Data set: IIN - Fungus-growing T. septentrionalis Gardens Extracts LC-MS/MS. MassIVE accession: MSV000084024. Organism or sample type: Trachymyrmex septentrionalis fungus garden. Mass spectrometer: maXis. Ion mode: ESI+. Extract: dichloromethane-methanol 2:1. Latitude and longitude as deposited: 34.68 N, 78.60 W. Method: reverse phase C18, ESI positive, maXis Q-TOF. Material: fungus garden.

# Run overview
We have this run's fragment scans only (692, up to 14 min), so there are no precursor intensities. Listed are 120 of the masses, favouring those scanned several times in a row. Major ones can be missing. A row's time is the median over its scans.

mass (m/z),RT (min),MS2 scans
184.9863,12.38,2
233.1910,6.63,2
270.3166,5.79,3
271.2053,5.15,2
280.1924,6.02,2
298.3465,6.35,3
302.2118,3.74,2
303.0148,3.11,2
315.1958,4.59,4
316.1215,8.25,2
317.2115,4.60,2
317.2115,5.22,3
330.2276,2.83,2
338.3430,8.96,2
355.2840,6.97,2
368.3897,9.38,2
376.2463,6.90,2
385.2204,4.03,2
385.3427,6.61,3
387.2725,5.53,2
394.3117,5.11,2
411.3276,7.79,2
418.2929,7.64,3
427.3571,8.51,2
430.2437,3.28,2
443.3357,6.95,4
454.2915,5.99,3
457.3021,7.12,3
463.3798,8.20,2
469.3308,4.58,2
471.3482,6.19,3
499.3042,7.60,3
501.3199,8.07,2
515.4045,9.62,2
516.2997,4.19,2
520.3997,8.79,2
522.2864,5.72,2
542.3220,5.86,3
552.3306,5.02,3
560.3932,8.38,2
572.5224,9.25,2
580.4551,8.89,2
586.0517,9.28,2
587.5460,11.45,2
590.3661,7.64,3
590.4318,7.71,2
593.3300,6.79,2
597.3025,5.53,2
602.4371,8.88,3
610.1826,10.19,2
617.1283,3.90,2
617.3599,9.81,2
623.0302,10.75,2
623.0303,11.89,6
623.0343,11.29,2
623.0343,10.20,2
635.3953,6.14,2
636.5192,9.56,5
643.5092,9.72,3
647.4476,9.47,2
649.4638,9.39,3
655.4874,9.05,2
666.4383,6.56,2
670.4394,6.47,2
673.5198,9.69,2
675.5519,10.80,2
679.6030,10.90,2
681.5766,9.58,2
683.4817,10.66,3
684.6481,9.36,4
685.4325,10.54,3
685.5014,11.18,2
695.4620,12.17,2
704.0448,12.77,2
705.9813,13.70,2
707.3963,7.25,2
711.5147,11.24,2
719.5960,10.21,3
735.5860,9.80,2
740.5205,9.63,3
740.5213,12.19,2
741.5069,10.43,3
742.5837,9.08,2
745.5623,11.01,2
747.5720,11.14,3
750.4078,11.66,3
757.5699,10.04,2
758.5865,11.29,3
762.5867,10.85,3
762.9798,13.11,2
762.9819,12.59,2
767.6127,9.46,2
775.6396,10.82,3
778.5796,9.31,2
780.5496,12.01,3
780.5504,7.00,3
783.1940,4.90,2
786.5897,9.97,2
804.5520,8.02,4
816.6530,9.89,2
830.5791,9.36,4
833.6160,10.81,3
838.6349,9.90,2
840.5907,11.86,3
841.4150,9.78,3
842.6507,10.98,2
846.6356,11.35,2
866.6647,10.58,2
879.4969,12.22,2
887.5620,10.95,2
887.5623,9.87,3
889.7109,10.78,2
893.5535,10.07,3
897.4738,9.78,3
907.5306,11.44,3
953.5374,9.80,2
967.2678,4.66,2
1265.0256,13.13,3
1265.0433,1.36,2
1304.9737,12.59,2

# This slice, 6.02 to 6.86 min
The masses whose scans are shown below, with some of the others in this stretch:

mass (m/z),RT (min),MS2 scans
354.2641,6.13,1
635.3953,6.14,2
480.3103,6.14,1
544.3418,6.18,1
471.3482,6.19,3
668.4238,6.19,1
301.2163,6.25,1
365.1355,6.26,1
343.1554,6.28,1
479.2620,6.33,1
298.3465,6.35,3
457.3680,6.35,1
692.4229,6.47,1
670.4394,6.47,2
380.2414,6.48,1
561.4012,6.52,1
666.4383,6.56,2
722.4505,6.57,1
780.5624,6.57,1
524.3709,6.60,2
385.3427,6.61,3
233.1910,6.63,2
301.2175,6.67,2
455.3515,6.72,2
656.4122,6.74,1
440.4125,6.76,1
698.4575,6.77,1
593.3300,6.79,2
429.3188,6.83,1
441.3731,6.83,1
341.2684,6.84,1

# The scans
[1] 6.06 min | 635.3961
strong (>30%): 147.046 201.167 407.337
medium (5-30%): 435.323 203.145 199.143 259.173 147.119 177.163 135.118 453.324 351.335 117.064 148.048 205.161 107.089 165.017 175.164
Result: Tentative composition C39H55O7+. A better scan would help confirm this. Some main peaks are unassigned, so the spectrum may be mixed.

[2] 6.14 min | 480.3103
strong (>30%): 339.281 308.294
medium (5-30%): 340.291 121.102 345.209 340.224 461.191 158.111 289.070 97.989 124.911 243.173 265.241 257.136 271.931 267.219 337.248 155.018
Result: Likely formula C23H46NO7P ([M+H]+, ion C23H47NO7P+). A better scan would help confirm this.
Peak formulas, by exact mass:
340.224: C15H35NO5P+
337.248: C17H38O4P+
308.294: C20H38NO+
243.173: C17H23O+
121.102: C9H13+

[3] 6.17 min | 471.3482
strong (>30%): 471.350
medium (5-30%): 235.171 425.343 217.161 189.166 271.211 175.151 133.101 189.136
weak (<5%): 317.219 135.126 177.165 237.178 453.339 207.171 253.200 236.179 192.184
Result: The ion is C30H47O4+.

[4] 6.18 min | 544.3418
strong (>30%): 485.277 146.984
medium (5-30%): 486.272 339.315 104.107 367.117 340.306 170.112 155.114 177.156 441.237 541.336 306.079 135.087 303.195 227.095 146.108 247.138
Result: Tentative composition C26H52NNaO7P+. A better scan would help confirm this.

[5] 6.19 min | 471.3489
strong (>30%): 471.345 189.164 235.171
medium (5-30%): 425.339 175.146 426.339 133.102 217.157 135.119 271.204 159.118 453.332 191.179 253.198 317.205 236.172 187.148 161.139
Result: Tentatively enoxolone, CC1(C(=O)O)CCC2(C)CCC3(C)C(=CC(=O)C4C5(C)CCC(O)C(C)(C)C5CCC43C)C2C1 (C30H46O4, [M+H]+).
Peak formulas, by exact mass:
471.345: C30H47O4+ precursor
453.332: C30H45O3+ loss of H2O
425.339: C29H45O2+ loss of CH2O2
271.204: C19H27O+
235.171: C15H23O2+
217.157: C15H21O+
191.179: C14H23+
189.164: C14H21+
187.148: C14H19+
175.146: C13H19+
159.118: C12H15+
133.102: C10H13+
Possible structures for C30H46O4 [M+H]+ (probability):
enoxolone, CC1(C(=O)O)CCC2(C)CCC3(C)C(=CC(=O)C4C5(C)CCC(O)C(C)(C)C5CCC43C)C2C1 0.57
Obtusilin, CC1CCC2(C(=O)O)CCC3(C)C(=CC(=O)C4C5(C)CCC(O)C(C)(C)C5CCC43C)C2C1C 0.07
CC1(C)CCC2(C(=O)O)CCC3(C)C(=CC(=O)C4C5(C)CCC(O)C(C)(C)C5CCC43C)C2C1 0.05
none of these 0.31

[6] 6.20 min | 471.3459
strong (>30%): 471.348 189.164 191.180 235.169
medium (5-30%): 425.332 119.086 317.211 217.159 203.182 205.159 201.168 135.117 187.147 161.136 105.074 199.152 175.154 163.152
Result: The ion is C30H47O4+.

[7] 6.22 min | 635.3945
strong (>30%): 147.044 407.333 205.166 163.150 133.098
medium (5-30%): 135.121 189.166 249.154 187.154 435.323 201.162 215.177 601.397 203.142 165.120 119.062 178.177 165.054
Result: No formula scored well. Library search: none.

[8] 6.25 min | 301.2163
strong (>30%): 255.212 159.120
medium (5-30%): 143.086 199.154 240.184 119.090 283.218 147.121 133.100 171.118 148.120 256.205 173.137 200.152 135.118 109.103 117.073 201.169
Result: The ion is C20H29O2+. Some main peaks are unassigned, so the spectrum may be mixed.

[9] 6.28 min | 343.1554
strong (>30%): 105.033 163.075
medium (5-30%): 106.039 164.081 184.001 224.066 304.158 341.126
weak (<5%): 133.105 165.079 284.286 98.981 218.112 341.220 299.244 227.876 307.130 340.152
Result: [M+H]+ of C20H22O5; a weak lead is Di(propylene glycol) dibenzoate, CC(COCC(C)OC(=O)c1ccccc1)OC(=O)c1ccccc1 or something close to it. A better scan would help confirm this.
Peak formulas, by exact mass:
163.075: C10H11O2+
105.033: C7H5O+
Possible structures for C20H22O5 [M+H]+ (probability):
Di(propylene glycol) dibenzoate, CC(COCC(C)OC(=O)c1ccccc1)OC(=O)c1ccccc1 0.35
2-(2-benzoyloxypropoxy)propyl benzoate, CC(COC(=O)c1ccccc1)OCC(C)OC(=O)c1ccccc1 0.08
3-(3-benzoyloxypropoxy)propyl benzoate, O=C(OCCCOCCCOC(=O)c1ccccc1)c1ccccc1 0.07
3-(2-benzoyloxypropoxy)propyl benzoate, CC(COCCCOC(=O)c1ccccc1)OC(=O)c1ccccc1 0.04
none of these 0.46

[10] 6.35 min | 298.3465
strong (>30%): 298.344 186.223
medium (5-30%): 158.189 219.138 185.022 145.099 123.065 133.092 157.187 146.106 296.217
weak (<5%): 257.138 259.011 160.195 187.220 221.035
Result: Tentative composition C20H44N+.

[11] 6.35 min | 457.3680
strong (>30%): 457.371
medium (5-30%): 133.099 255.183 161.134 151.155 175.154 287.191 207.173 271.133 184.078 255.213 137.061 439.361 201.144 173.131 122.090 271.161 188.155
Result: The ion is C30H49O3+. Some main peaks are unassigned, so the spectrum may be mixed.

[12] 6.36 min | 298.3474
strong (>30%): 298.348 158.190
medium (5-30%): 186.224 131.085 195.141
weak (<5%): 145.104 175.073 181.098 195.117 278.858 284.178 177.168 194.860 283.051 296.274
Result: Tentative composition C20H44N+. A better scan would help confirm this.

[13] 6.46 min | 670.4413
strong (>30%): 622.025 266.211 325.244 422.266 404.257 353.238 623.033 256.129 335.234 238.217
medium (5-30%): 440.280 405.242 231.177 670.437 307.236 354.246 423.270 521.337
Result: Likely formula C33H59N5O9 ([M+H]+, ion C33H60N5O9+). A better scan would help confirm this.
Peak formulas, by exact mass:
670.437: C33H60N5O9+ precursor
422.266: C22H36N3O5+
404.257: C22H34N3O4+
354.246: C16H36NO7+
353.238: C14H33N4O6+
325.244: C13H33N4O5+
266.211: C16H28NO2+
256.129: C11H18N3O4+
238.217: C15H28NO+
Possible structures for C33H59N5O9 [M+H]+ (probability):
Stephensiolide I, CCCCCCCCCCCC(=O)NC1C(=O)NC(CO)C(=O)NC(CO)C(=O)NC(C(C)C)C(=O)NC(C(C)CC)C(=O)OC1C 0.27
none of these 0.73

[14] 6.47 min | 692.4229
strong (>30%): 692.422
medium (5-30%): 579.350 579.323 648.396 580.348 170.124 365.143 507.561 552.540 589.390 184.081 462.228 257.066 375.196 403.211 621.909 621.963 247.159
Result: Comes out with scan 13, and the two masses fit one molecule, C33H59N5O9, as [M+H]+ there and [M+Na]+ here. That would make the ion C33H59N5NaO9+.

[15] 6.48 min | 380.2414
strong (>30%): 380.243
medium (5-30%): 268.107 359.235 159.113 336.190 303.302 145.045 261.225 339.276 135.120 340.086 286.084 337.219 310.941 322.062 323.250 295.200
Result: Tentative composition C19H35NNaO5+. This ion alone may not settle the call.

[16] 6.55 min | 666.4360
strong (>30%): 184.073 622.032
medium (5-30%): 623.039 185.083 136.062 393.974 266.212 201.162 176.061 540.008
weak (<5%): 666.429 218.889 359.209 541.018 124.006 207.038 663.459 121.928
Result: A weak lead: PC 25:1;O2, C33H64NO10P, [M+H]+. A better scan would help confirm this.
Peak formulas, by exact mass:
666.429: C33H65NO10P+ precursor
266.212: C16H28NO2+
201.162: C15H21+
184.073: C5H15NO4P+
136.062: C4H10NO4+

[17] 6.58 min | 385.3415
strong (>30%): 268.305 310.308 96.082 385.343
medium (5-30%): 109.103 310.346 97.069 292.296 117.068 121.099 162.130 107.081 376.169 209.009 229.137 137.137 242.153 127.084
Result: Tentative composition C22H45N2O3+. A better scan would help confirm this. Some main peaks are unassigned, so the spectrum may be mixed.

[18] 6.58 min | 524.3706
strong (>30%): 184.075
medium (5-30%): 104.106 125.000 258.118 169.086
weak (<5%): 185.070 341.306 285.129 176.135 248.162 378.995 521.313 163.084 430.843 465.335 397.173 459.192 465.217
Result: Lipid: LPC 18:0 (C26H54NO7P, [M+H]+).
Peak formulas, by exact mass:
341.306: C21H41O3+
248.162: C15H22NO2+
184.075: C12H10NO+
169.086: C9H13O3+
125.000: C2H6O4P+
104.106: C5H14NO+

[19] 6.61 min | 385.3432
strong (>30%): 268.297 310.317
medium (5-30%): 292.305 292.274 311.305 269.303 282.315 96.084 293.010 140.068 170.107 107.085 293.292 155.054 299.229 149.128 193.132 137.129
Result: Tentative composition C22H45N2O3+. A better scan would help confirm this.

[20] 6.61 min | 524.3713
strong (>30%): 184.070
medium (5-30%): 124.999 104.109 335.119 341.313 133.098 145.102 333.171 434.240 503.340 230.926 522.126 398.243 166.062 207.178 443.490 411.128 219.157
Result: The ion is C26H55NO7P+.

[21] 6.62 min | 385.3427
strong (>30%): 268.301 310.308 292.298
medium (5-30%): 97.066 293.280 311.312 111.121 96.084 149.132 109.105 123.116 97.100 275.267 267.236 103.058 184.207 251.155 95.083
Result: Tentative composition C22H45N2O3+. A better scan would help confirm this.
Peak formulas, by exact mass:
310.308: C20H40NO+ loss of C2H5NO2
292.298: C20H38N+ loss of C2H7NO3
275.267: C15H35N2O2+
268.301: C18H38N+
184.207: C12H26N+
149.132: C11H17+
123.116: C9H15+
97.100: C7H13+

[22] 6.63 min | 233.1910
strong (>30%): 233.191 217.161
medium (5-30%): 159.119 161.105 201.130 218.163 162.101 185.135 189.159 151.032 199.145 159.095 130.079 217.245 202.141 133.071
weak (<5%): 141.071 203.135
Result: The ion is C16H25O+. A better scan would help confirm this. Some main peaks are unassigned, so the spectrum may be mixed.

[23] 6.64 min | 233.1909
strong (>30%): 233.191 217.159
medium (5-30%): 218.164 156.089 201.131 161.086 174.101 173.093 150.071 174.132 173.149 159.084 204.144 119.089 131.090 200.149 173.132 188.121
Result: The ion is C16H25O+. A better scan would help confirm this.

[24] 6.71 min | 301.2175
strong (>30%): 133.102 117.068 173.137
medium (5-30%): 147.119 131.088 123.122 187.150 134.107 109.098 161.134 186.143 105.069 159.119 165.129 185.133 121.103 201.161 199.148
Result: The ion is C20H29O2+. Some main peaks are unassigned, so the spectrum may be mixed.

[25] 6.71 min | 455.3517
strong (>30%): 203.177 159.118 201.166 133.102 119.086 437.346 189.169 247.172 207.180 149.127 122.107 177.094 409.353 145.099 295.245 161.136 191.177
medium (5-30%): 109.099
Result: The ion is C30H47O3+. A better scan would help confirm this. Some main peaks are unassigned, so the spectrum may be mixed.

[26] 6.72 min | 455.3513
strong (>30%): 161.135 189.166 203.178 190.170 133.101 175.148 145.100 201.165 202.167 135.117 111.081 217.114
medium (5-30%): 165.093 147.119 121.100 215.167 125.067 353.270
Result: The ion is C30H47O3+. Some main peaks are unassigned, so the spectrum may be mixed.

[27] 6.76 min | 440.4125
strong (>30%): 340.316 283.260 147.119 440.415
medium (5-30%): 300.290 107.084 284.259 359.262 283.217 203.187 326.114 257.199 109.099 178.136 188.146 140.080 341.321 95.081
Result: Tentative composition C27H54NO3+. A better scan would help confirm this. Some main peaks are unassigned, so the spectrum may be mixed.

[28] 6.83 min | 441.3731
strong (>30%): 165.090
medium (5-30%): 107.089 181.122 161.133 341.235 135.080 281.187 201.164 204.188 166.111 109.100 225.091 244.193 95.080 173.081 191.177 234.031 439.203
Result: Tentative composition C30H49O2+.
Peak formulas, by exact mass:
201.164: C15H21+
181.122: C11H17O2+
165.090: C10H13O2+
161.133: C12H17+
135.080: C9H11O+
109.100: C8H13+

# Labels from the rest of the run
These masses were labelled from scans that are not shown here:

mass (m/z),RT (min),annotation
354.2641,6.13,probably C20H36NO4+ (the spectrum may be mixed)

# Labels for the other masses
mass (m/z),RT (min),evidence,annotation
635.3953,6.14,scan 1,tentatively C39H55O7+ (the spectrum may be mixed)
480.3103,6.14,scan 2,probably C23H46NO7P [M+H]+
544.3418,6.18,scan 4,tentatively C26H52NNaO7P+
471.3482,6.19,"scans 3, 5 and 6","tentatively enoxolone, C30H46O4 [M+H]+"
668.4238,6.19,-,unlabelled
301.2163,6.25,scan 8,probably C20H29O2+ (the spectrum may be mixed)
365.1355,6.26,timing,"probably [M+Na]+ of the molecule that gives 343.1554 (tentatively Di(propylene glycol) dibenzoate or an isomer), usually a lab contaminant"
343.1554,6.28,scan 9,"tentatively Di(propylene glycol) dibenzoate or an isomer, C20H22O5 [M+H]+, usually a lab contaminant"
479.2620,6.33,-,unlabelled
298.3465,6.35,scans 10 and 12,tentatively C20H44N+
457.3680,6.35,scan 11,probably C30H49O3+ (the spectrum may be mixed)
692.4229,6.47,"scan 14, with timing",probably [M+Na]+ of the molecule that gives 670.4394 (C33H59N5O9)
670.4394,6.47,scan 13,probably C33H59N5O9 [M+H]+
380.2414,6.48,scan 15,tentatively C19H35NNaO5+
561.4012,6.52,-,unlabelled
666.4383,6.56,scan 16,"tentatively PC 25:1;O2, C33H64NO10P [M+H]+"
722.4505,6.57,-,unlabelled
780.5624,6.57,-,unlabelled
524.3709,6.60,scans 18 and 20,"LPC 18:0, C26H54NO7P [M+H]+"
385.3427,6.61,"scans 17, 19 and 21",tentatively C22H45N2O3+ (the spectrum may be mixed)
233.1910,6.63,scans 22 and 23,probably C16H25O+ (the spectrum may be mixed)
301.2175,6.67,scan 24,probably C20H29O2+ (the spectrum may be mixed)
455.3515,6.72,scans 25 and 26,probably C30H47O3+ (the spectrum may be mixed)
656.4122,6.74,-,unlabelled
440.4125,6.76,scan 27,tentatively C27H54NO3+ (the spectrum may be mixed)
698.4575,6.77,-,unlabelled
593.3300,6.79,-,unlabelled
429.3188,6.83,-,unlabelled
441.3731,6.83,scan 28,tentatively C30H49O2+
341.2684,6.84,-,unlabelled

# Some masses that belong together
- At 6.28 min, 2 masses probably come from one molecule, tentatively Di(propylene glycol) dibenzoate or an isomer (C20H22O5), usually a lab contaminant: 343.1554 [M+H]+ and 365.1355 [M+Na]+.
- At 6.47 min, 2 masses probably come from one molecule, C33H59N5O9: 670.4394 [M+H]+ and 692.4229 [M+Na]+.